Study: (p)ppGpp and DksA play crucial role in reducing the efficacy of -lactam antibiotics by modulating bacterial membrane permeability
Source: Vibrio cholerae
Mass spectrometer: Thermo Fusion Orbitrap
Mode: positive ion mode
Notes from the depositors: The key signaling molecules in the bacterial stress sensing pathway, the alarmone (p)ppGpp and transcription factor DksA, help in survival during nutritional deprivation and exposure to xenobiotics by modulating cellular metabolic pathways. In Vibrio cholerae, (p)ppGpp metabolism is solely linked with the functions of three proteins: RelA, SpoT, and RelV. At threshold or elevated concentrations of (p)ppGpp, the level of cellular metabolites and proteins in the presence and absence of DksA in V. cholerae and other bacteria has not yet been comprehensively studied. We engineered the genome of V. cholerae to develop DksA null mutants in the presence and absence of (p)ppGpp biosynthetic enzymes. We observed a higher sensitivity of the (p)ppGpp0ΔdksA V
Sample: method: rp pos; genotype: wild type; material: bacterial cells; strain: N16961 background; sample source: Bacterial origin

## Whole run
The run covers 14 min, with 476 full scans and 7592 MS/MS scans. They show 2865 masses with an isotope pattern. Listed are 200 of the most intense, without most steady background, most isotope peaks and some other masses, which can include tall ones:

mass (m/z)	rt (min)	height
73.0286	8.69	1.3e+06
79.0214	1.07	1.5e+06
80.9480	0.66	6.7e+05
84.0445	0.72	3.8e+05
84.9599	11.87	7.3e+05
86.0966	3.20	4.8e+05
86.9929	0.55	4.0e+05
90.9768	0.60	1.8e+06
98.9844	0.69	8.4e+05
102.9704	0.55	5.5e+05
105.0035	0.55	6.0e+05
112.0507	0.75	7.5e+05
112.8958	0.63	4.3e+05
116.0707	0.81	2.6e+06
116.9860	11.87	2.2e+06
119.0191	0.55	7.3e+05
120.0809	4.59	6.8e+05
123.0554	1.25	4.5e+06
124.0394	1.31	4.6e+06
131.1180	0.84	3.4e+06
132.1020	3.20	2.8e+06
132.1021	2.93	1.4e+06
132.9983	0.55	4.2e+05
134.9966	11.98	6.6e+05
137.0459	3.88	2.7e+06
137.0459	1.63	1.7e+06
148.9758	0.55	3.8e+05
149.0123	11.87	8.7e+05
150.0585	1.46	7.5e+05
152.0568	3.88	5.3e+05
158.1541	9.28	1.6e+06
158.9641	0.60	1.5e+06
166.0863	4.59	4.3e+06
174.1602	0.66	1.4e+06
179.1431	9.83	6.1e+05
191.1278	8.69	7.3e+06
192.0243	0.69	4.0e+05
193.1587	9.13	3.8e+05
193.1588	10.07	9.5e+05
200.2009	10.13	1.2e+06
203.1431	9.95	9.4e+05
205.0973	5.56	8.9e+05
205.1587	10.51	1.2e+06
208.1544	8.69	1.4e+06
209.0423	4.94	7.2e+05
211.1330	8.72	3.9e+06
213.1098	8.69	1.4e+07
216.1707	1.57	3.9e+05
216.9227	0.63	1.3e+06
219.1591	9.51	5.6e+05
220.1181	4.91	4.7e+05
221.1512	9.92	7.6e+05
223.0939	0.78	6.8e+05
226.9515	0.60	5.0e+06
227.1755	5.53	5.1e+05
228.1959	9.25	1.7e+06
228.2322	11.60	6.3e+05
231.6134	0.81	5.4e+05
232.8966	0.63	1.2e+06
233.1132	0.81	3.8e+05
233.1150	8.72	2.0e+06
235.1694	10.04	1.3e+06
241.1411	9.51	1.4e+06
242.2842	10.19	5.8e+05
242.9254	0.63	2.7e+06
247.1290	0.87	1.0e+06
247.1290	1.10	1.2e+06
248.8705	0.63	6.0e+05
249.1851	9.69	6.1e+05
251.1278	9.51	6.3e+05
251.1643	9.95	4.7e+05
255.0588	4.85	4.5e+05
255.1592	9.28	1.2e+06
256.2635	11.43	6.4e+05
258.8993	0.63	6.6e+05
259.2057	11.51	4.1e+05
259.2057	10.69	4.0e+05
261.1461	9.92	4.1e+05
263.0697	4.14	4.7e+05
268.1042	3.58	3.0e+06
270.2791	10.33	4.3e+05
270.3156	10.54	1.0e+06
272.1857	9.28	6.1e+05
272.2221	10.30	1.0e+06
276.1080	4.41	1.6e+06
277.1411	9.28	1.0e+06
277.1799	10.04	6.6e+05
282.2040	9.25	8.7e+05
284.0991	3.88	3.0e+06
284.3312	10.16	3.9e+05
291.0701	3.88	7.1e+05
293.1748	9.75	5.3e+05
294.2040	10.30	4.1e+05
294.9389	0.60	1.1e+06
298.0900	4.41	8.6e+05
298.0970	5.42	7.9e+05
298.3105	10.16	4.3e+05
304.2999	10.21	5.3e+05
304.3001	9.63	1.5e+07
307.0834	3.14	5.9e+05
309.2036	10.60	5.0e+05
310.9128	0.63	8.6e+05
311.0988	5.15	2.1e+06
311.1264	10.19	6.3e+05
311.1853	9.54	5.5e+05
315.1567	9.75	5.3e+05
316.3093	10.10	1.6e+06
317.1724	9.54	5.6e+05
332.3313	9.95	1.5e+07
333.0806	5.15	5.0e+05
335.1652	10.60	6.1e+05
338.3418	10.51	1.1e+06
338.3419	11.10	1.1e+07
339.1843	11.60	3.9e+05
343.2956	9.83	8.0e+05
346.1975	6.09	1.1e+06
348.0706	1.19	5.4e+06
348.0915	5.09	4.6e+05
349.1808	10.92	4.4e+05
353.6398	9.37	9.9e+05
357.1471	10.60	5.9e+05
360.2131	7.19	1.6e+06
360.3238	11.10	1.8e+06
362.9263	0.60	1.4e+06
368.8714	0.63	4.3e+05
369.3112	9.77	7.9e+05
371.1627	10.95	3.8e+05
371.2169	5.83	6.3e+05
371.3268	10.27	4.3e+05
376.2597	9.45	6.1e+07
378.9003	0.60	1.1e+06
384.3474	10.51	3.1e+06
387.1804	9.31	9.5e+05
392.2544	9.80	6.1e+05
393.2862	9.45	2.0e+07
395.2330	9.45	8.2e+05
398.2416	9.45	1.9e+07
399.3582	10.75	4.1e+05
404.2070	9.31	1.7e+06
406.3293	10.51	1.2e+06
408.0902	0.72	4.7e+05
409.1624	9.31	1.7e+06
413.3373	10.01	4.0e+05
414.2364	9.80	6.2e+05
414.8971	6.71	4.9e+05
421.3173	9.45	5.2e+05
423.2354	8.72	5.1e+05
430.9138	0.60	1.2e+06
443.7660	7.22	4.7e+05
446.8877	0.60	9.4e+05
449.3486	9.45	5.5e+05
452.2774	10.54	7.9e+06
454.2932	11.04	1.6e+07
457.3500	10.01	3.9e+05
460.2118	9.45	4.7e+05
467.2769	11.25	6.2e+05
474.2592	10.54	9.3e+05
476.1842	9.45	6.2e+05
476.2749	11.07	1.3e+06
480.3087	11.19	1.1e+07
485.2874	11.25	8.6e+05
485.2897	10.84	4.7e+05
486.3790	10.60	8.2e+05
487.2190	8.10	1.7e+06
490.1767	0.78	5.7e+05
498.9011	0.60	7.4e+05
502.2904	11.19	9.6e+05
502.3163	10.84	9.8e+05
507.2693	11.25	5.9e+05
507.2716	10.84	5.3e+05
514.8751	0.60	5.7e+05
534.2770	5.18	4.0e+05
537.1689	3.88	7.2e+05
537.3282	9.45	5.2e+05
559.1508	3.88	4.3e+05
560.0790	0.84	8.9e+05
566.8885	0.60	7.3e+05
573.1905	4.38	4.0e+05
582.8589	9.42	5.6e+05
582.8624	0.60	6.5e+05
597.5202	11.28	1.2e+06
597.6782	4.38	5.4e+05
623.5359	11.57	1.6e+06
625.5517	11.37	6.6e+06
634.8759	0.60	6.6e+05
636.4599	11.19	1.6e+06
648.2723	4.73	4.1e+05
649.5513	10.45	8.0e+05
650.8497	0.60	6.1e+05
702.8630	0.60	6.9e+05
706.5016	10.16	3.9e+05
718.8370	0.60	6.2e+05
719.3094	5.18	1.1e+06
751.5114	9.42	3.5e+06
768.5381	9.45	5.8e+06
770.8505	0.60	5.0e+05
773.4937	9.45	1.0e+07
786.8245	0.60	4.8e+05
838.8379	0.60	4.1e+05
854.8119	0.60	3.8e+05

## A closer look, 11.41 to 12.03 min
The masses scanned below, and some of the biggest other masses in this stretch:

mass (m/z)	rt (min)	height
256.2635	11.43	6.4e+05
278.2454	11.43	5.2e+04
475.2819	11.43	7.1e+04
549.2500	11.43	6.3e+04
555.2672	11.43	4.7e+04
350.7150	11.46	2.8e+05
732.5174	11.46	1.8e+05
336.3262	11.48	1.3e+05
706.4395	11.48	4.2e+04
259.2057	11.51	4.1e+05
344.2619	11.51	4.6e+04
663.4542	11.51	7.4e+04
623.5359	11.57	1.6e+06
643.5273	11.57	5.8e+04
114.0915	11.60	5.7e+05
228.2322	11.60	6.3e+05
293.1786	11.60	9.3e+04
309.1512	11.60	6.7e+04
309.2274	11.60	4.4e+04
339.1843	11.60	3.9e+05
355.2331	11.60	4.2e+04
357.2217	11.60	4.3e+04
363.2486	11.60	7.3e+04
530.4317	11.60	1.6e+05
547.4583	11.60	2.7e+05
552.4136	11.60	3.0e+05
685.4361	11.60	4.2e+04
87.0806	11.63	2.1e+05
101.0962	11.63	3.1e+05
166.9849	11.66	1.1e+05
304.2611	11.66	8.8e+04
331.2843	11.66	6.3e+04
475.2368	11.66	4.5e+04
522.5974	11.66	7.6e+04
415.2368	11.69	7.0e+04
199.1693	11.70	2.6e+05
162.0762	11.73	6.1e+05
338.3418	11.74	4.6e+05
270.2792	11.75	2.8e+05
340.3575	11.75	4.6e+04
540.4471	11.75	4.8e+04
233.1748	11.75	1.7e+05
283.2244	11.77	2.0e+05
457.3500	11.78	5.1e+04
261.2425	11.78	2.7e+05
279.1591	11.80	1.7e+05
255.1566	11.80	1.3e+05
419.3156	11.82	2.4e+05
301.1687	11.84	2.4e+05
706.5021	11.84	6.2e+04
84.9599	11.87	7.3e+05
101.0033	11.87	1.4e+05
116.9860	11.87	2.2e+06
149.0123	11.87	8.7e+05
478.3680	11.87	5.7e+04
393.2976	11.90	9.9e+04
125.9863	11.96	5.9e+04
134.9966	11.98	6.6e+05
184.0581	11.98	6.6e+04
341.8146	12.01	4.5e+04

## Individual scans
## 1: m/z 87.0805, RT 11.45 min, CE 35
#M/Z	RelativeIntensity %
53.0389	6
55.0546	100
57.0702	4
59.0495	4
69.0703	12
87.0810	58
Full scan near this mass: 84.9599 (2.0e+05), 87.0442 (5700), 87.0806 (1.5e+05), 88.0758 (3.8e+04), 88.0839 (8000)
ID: Likely formula C5H10O ([M+H]+, ion C5H11O+). (p = 1.00). Class: Organooxygen compounds.
Structure candidates for C5H10O [M+H]+, most likely first: Pentanal, CCCCC=O, p=6%; 2-Pentanone, CCCC(C)=O, p=5%; Isovaleraldehyde, CC(C)CC=O, p=5%; none of these, p=84%
Peak formulas, by exact mass: 53.0389 = C4H5+; 55.0546 = C4H7+ (loss of CH4O); 57.0702 = C4H9+ (loss of CH2O); 59.0495 = C3H7O+ (loss of C2H4); 69.0703 = C5H9+ (loss of H2O); 87.0810 = C5H11O+ (precursor)

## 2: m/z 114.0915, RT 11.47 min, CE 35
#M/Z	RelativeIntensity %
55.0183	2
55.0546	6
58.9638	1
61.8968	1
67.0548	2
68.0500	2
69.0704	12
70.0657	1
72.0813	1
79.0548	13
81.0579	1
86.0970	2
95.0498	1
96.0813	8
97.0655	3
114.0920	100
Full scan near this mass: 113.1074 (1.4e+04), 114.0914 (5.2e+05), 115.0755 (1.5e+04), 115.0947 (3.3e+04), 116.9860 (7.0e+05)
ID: Composition C6H12NO+; not identified further. (p = 1.00).
Peak formulas, by exact mass: 55.0183 = C3H3O+ (loss of C3H9N); 55.0546 = C4H7+ (loss of C2H5NO); 67.0548 = C5H7+ (loss of CH5NO); 68.0500 = C4H6N+ (loss of C2H6O); 69.0704 = C5H9+ (loss of CH3NO); 70.0657 = C4H8N+ (loss of C2H4O); 72.0813 = C4H10N+ (loss of C2H2O); 79.0548 = C6H7+ (loss of H2O + NH3); 86.0970 = C5H12N+ (loss of CO); 96.0813 = C6H10N+ (loss of H2O); 97.0655 = C6H9O+ (loss of NH3); 114.0920 = C6H12NO+ (precursor)

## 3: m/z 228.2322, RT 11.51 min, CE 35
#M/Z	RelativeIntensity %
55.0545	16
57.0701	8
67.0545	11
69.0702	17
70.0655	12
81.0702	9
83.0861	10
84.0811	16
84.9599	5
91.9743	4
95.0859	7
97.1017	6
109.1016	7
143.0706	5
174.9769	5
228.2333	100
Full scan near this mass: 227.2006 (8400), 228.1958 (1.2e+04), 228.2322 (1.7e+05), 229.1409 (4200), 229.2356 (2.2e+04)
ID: Likely formula C14H29NO ([M+H]+, ion C14H30NO+). (p = 0.83).
Peak formulas, by exact mass: 55.0545 = C4H7+; 57.0701 = C4H9+; 67.0545 = C5H7+; 69.0702 = C5H9+; 70.0655 = C4H8N+; 81.0702 = C6H9+; 83.0861 = C6H11+; 84.0811 = C5H10N+; 95.0859 = C7H11+; 97.1017 = C7H13+; 109.1016 = C8H13+; 228.2333 = C14H30NO+ (precursor)

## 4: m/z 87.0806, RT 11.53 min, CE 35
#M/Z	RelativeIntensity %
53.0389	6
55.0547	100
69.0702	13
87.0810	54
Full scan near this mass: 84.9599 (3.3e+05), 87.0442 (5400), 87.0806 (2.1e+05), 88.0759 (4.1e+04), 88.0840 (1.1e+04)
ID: Likely formula C5H10O ([M+H]+, ion C5H11O+). (p = 1.00). Class: Organooxygen compounds.
Structure candidates for C5H10O [M+H]+, most likely first: Pentanal, CCCCC=O, p=6%; 2-Pentanone, CCCC(C)=O, p=5%; Isovaleraldehyde, CC(C)CC=O, p=5%; none of these, p=84%
Peak formulas, by exact mass: 53.0389 = C4H5+; 55.0547 = C4H7+ (loss of CH4O); 69.0702 = C5H9+ (loss of H2O); 87.0810 = C5H11O+ (precursor)

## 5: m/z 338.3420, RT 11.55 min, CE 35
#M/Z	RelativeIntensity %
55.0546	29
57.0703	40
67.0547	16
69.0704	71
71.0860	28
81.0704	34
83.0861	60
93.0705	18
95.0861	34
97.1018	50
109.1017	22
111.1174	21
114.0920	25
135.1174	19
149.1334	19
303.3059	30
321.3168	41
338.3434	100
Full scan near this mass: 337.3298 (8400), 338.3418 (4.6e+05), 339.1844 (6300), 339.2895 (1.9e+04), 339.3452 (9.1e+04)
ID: Lipid FA 22:1 amide (C22H43NO, [M+H]+), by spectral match.
Peak formulas, by exact mass: 55.0546 = C4H7+; 57.0703 = C4H9+; 67.0547 = C5H7+; 69.0704 = C5H9+; 71.0860 = C5H11+; 81.0704 = C6H9+; 83.0861 = C6H11+; 93.0705 = C7H9+; 95.0861 = C7H11+; 97.1018 = C7H13+; 109.1017 = C8H13+; 111.1174 = C8H15+; 114.0920 = C6H12NO+; 135.1174 = C10H15+; 149.1334 = C11H17+; 303.3059 = C22H39+ (loss of H2O + NH3); 321.3168 = C22H41O+ (loss of NH3); 338.3434 = C22H44NO+ (precursor)

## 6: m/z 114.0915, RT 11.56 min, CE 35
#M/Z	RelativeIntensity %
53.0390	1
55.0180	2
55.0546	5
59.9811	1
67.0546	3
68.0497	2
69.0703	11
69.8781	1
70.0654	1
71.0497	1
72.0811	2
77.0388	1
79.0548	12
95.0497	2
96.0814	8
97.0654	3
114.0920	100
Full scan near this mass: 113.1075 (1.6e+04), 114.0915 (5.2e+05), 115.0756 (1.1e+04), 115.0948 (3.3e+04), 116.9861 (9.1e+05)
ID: Composition C6H12NO+; not identified further. (p = 1.00).
Peak formulas, by exact mass: 53.0390 = C4H5+ (loss of C2H7NO); 55.0180 = C3H3O+ (loss of C3H9N); 55.0546 = C4H7+ (loss of C2H5NO); 67.0546 = C5H7+ (loss of CH5NO); 68.0497 = C4H6N+ (loss of C2H6O); 69.0703 = C5H9+ (loss of CH3NO); 70.0654 = C4H8N+ (loss of C2H4O); 71.0497 = C4H7O+ (loss of C2H5N); 72.0811 = C4H10N+ (loss of C2H2O); 79.0548 = C6H7+ (loss of H2O + NH3); 96.0814 = C6H10N+ (loss of H2O); 97.0654 = C6H9O+ (loss of NH3); 114.0920 = C6H12NO+ (precursor)

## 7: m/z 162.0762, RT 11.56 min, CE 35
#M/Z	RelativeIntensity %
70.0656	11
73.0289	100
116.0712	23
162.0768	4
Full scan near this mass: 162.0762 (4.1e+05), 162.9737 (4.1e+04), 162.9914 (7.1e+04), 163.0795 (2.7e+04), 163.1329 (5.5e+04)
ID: Composition C6H12NO4+; not identified further. (p = 0.99).
Peak formulas, by exact mass: 70.0656 = C4H8N+ (loss of C2H4O4); 73.0289 = C3H5O2+ (loss of C3H7NO2); 116.0712 = C5H10NO2+ (loss of CH2O2); 162.0768 = C6H12NO4+ (precursor)

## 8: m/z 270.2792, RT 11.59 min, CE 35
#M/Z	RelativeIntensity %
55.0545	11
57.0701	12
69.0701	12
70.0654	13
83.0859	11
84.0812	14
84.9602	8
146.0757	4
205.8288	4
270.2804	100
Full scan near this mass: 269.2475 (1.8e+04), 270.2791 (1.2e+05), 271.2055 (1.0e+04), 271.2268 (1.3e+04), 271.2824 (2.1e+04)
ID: Composition C17H36NO+; not identified further. (p = 0.91).
Peak formulas, by exact mass: 55.0545 = C4H7+; 57.0701 = C4H9+; 69.0701 = C5H9+; 70.0654 = C4H8N+; 83.0859 = C6H11+; 84.0812 = C5H10N+; 270.2804 = C17H36NO+ (precursor)

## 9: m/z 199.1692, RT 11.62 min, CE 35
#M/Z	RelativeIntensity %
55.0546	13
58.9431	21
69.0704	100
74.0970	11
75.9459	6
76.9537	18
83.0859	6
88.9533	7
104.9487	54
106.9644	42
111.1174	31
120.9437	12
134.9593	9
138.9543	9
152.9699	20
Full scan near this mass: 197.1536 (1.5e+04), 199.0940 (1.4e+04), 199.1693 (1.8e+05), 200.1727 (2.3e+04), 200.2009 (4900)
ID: Composition C12H23O2+; not identified further. Much of the strong signal is not assigned to this ion.

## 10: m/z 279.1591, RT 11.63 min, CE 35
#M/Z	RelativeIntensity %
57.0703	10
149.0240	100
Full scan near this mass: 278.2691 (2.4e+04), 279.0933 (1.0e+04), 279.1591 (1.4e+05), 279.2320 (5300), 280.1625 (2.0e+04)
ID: [M+H]+ of C16H22O4; probably Dibutyl phthalate, CCCCOC(=O)c1ccccc1C(=O)OCCCC or a near isomer. (p = 0.82). Class: Benzene and substituted derivatives.
Peak formulas, by exact mass: 57.0703 = C4H9+; 149.0240 = C8H5O3+

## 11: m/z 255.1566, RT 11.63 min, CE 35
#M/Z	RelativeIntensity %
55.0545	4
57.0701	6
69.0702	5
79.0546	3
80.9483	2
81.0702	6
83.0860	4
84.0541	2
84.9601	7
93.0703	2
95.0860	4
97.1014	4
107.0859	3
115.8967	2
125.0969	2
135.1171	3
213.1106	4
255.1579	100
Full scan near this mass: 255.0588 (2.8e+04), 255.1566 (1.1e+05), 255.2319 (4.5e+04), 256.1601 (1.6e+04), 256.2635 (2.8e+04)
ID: Composition C12H24NaO4+; not identified further. This ion alone may not settle the call. (p = 0.96).
Peak formulas, by exact mass: 55.0545 = C4H7+; 57.0701 = C4H9+; 69.0702 = C5H9+; 79.0546 = C6H7+; 81.0702 = C6H9+; 83.0860 = C6H11+; 93.0703 = C7H9+; 95.0860 = C7H11+; 97.1014 = C7H13+; 107.0859 = C8H11+; 125.0969 = C8H13O+; 135.1171 = C10H15+; 213.1106 = C9H18NaO4+ (loss of C3H6); 255.1579 = C12H24NaO4+ (precursor)

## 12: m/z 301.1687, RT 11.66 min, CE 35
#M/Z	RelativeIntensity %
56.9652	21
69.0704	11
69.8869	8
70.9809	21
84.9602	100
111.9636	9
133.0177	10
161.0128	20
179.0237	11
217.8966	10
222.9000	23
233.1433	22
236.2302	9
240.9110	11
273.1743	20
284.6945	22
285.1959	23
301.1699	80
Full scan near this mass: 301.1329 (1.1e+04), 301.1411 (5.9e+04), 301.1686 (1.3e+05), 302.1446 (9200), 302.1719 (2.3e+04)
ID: Likely calcium adduct ion: CaC14H29O4+. (p = 0.53)

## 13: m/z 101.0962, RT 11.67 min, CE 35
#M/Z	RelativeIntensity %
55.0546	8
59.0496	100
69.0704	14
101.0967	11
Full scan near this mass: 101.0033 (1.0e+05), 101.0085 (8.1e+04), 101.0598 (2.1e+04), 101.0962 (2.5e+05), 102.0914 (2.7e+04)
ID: Likely formula C6H12O ([M+H]+, ion C6H13O+). (p = 0.86). Class: Organooxygen compounds.
Peak formulas, by exact mass: 55.0546 = C4H7+ (loss of C2H6O); 59.0496 = C3H7O+ (loss of C3H6); 69.0704 = C5H9+ (loss of CH4O); 101.0967 = C6H13O+ (precursor)

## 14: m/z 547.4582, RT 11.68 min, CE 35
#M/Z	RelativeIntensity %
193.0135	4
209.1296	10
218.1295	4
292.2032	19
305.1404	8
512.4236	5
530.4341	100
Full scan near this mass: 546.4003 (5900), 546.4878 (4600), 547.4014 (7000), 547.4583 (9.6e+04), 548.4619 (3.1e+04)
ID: Best ion formula, uncertain: C32H59N4O3+. A better scan would help confirm this. (p = 0.81).
Peak formulas, by exact mass: 209.1296 = C11H17N2O2+; 218.1295 = C12H16N3O+; 292.2032 = C16H26N3O2+; 512.4236 = C32H54N3O2+ (loss of H2O + NH3); 530.4341 = C32H56N3O3+ (loss of NH3)

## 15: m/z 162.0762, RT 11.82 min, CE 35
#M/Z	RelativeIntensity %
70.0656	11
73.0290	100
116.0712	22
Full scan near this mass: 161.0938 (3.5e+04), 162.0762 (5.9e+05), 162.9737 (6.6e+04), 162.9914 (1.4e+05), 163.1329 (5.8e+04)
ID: Composition C6H12NO4+; not identified further. (p = 0.99).
Peak formulas, by exact mass: 70.0656 = C4H8N+ (loss of C2H4O4); 73.0290 = C3H5O2+ (loss of C3H7NO2); 116.0712 = C5H10NO2+ (loss of CH2O2)

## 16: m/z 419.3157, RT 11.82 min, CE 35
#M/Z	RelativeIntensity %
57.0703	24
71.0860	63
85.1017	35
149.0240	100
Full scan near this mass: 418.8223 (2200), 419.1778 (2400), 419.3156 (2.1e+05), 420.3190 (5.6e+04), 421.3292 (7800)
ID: Ion C26H43O4+; neutral C26H42O4, RDBE 6; structure open.
Peak formulas, by exact mass: 57.0703 = C4H9+; 71.0860 = C5H11+; 85.1017 = C6H13+; 149.0240 = C8H5O3+

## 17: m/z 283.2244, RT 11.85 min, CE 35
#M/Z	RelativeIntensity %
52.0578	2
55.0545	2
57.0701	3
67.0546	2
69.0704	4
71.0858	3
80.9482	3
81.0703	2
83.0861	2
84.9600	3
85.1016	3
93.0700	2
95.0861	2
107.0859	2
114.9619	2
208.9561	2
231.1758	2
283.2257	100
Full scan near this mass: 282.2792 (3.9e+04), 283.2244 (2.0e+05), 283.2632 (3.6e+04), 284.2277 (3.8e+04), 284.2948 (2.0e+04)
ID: Likely formula C15H32O3 ([M+Na]+, ion C15H32NaO3+). This ion alone may not settle the call. (p = 0.90).
Peak formulas, by exact mass: 55.0545 = C4H7+; 57.0701 = C4H9+; 67.0546 = C5H7+; 69.0704 = C5H9+; 71.0858 = C5H11+; 81.0703 = C6H9+; 83.0861 = C6H11+; 85.1016 = C6H13+; 93.0700 = C7H9+; 95.0861 = C7H11+; 107.0859 = C8H11+; 283.2257 = C15H32NaO3+ (precursor)

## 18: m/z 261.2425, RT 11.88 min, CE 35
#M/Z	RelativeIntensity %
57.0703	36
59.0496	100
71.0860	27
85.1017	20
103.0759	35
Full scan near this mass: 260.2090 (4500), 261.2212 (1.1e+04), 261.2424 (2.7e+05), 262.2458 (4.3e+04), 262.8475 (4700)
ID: Likely formula C15H32O3 ([M+H]+, ion C15H33O3+). (p = 0.97). Class: Organooxygen compounds.
Structure candidates for C15H32O3 [M+H]+, most likely first: 1-[2-(2-methoxyethoxy)ethoxy]decane, CCCCCCCCCCOCCOCCOC, p=45%; none of these, p=55%
Peak formulas, by exact mass: 57.0703 = C4H9+; 59.0496 = C3H7O+; 71.0860 = C5H11+; 85.1017 = C6H13+; 103.0759 = C5H11O2+

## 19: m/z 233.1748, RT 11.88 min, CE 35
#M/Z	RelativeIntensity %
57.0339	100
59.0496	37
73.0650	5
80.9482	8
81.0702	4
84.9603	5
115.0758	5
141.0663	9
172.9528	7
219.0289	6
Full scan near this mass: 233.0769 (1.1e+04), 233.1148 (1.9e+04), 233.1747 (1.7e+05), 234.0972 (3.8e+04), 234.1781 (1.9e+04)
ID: Composition C12H25O4+; not identified further. (p = 0.98).
Structure candidates, most likely first: C=CCOCC(C)OCC(C)OCC(C)O as [M+H]+, p=5%; Tetrapropylene glycol, CC(O)COC(C)COC(C)COC(C)CO as [M+H-H2O]+, p=5%; none of these, p=90%
Peak formulas, by exact mass: 57.0339 = C3H5O+; 59.0496 = C3H7O+; 73.0650 = C4H9O+; 81.0702 = C6H9+; 115.0758 = C6H11O2+

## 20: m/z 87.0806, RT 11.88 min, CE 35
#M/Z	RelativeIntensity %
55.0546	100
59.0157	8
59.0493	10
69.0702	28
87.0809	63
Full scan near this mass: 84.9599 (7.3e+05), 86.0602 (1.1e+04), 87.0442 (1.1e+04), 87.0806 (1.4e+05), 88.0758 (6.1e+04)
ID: Likely formula C5H10O ([M+H]+, ion C5H11O+). (p = 0.99). Class: Organooxygen compounds.
Structure candidates for C5H10O [M+H]+, most likely first: Pentanal, CCCCC=O, p=6%; 2-Pentanone, CCCC(C)=O, p=5%; Isovaleraldehyde, CC(C)CC=O, p=5%; none of these, p=84%
Peak formulas, by exact mass: 55.0546 = C4H7+ (loss of CH4O); 59.0493 = C3H7O+ (loss of C2H4); 69.0702 = C5H9+ (loss of H2O); 87.0809 = C5H11O+ (precursor)

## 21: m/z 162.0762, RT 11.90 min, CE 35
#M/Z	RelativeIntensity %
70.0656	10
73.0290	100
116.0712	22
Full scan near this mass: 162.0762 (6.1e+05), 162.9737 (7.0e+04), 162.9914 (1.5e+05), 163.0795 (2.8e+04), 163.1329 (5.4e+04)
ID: Composition C6H12NO4+; not identified further. (p = 0.99).
Peak formulas, by exact mass: 70.0656 = C4H8N+ (loss of C2H4O4); 73.0290 = C3H5O2+ (loss of C3H7NO2); 116.0712 = C5H10NO2+ (loss of CH2O2)

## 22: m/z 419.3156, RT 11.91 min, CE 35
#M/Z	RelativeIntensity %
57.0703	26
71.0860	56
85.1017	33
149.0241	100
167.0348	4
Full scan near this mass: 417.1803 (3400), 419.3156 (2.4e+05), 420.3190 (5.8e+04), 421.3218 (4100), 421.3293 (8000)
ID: Formula only (level 4): C26H42O4, [M+H]+.
Peak formulas, by exact mass: 57.0703 = C4H9+; 71.0860 = C5H11+; 85.1017 = C6H13+; 149.0241 = C8H5O3+; 167.0348 = C8H7O4+

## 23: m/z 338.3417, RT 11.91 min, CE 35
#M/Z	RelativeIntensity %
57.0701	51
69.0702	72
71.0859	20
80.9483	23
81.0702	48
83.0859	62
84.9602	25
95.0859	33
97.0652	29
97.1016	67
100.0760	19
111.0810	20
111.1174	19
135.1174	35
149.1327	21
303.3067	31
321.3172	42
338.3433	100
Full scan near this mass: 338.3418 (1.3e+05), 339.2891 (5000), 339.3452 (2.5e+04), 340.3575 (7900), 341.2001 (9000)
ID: Tentative: FA 22:1 amide (C22H43NO, [M+H]+). Belongs to fatty acid amide.
Peak formulas, by exact mass: 57.0701 = C4H9+; 69.0702 = C5H9+; 71.0859 = C5H11+; 81.0702 = C6H9+; 83.0859 = C6H11+; 95.0859 = C7H11+; 97.1016 = C7H13+; 100.0760 = C5H10NO+; 111.0810 = C7H11O+; 111.1174 = C8H15+; 135.1174 = C10H15+; 149.1327 = C11H17+; 303.3067 = C22H39+ (loss of H2O + NH3); 321.3172 = C22H41O+ (loss of NH3); 338.3433 = C22H44NO+ (precursor)

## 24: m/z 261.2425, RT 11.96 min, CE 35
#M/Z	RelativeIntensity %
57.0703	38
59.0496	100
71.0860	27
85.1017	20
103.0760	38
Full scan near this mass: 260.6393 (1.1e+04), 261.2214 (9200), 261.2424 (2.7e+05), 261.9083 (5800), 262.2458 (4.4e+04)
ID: Likely formula C15H32O3 ([M+H]+, ion C15H33O3+). (p = 0.97).
Structure candidates for C15H32O3 [M+H]+, most likely first: 1-[2-(2-methoxyethoxy)ethoxy]decane, CCCCCCCCCCOCCOCCOC, p=45%; none of these, p=55%
Peak formulas, by exact mass: 57.0703 = C4H9+; 59.0496 = C3H7O+; 71.0860 = C5H11+; 85.1017 = C6H13+; 103.0760 = C5H11O2+

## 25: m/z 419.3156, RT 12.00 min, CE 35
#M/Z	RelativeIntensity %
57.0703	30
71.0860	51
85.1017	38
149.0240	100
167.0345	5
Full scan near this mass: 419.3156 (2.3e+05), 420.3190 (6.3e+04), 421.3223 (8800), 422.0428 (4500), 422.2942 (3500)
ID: Best formula C26H42O4 as [M+H]+; not identified further.
Peak formulas, by exact mass: 57.0703 = C4H9+; 71.0860 = C5H11+; 85.1017 = C6H13+; 149.0240 = C8H5O3+; 167.0345 = C8H7O4+

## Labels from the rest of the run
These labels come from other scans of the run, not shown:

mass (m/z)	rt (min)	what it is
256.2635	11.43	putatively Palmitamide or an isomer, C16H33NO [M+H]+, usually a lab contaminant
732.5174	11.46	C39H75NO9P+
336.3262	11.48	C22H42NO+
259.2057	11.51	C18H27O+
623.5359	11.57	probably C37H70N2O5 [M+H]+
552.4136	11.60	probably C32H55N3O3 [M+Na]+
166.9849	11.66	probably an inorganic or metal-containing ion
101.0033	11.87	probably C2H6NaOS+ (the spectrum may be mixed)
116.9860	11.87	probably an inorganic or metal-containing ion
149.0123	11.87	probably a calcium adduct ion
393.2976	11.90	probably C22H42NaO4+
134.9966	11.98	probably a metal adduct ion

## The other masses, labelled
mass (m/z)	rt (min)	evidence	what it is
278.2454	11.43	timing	probably [M+Na]+ of the molecule that gives 256.2635 (putatively Palmitamide or an isomer), usually a lab contaminant
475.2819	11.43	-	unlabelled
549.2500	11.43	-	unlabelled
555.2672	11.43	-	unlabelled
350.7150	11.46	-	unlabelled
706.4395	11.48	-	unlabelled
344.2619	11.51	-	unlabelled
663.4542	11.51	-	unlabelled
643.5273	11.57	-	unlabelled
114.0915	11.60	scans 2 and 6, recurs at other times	C6H12NO+ (perhaps background, or a peak's tail)
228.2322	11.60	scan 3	probably C14H29NO [M+H]+
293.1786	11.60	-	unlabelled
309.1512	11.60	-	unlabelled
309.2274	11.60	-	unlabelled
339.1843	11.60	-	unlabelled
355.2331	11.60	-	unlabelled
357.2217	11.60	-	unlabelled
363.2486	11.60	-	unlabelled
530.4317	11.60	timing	probably [M+H]+ of the molecule that gives 552.4136 (C32H55N3O3)
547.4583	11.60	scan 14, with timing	probably [M+NH4]+ of the molecule that gives 552.4136 (C32H55N3O3)
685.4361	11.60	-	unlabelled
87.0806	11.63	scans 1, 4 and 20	probably C5H10O [M+H]+
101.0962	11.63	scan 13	probably C6H12O [M+H]+
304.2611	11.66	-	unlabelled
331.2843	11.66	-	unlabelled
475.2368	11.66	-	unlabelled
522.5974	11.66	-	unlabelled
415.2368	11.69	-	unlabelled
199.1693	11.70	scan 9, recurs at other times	probably C12H23O2+ (the spectrum may be mixed) (perhaps background, or a peak's tail)
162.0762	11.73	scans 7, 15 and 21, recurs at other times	C6H12NO4+ (perhaps background, or a peak's tail)
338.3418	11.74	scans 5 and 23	putatively FA 22:1 amide, C22H43NO [M+H]+, usually a lab contaminant
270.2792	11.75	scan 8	C17H36NO+
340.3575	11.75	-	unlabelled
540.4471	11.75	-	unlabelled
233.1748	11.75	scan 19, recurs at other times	C12H25O4+ (perhaps background, or a peak's tail)
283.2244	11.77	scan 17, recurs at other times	probably C15H32O3 [M+Na]+ (perhaps background, or a peak's tail)
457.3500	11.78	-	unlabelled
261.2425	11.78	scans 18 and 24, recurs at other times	probably C15H32O3 [M+H]+ (perhaps background, or a peak's tail)
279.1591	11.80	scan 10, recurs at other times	likely Dibutyl phthalate or an isomer, C16H22O4 [M+H]+, usually a lab contaminant (perhaps background, or a peak's tail)
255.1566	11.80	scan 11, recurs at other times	probably C12H24NaO4+ (perhaps background, or a peak's tail)
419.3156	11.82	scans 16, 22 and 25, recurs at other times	probably C26H42O4 [M+H]+ (perhaps background, or a peak's tail)
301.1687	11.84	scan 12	probably a calcium adduct ion
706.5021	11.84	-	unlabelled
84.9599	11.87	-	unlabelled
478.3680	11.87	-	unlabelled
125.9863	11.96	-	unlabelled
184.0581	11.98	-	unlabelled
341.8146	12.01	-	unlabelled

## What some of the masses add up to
- At 11.43 min, 2 masses probably come from one molecule, putatively Palmitamide or an isomer (C16H33NO), usually a lab contaminant: 256.2635 [M+H]+ and 278.2454 [M+Na]+.
- At 11.60 min, 3 masses probably come from one molecule, C32H55N3O3: 552.4136 [M+Na]+, 530.4317 [M+H]+ and 547.4583 [M+NH4]+.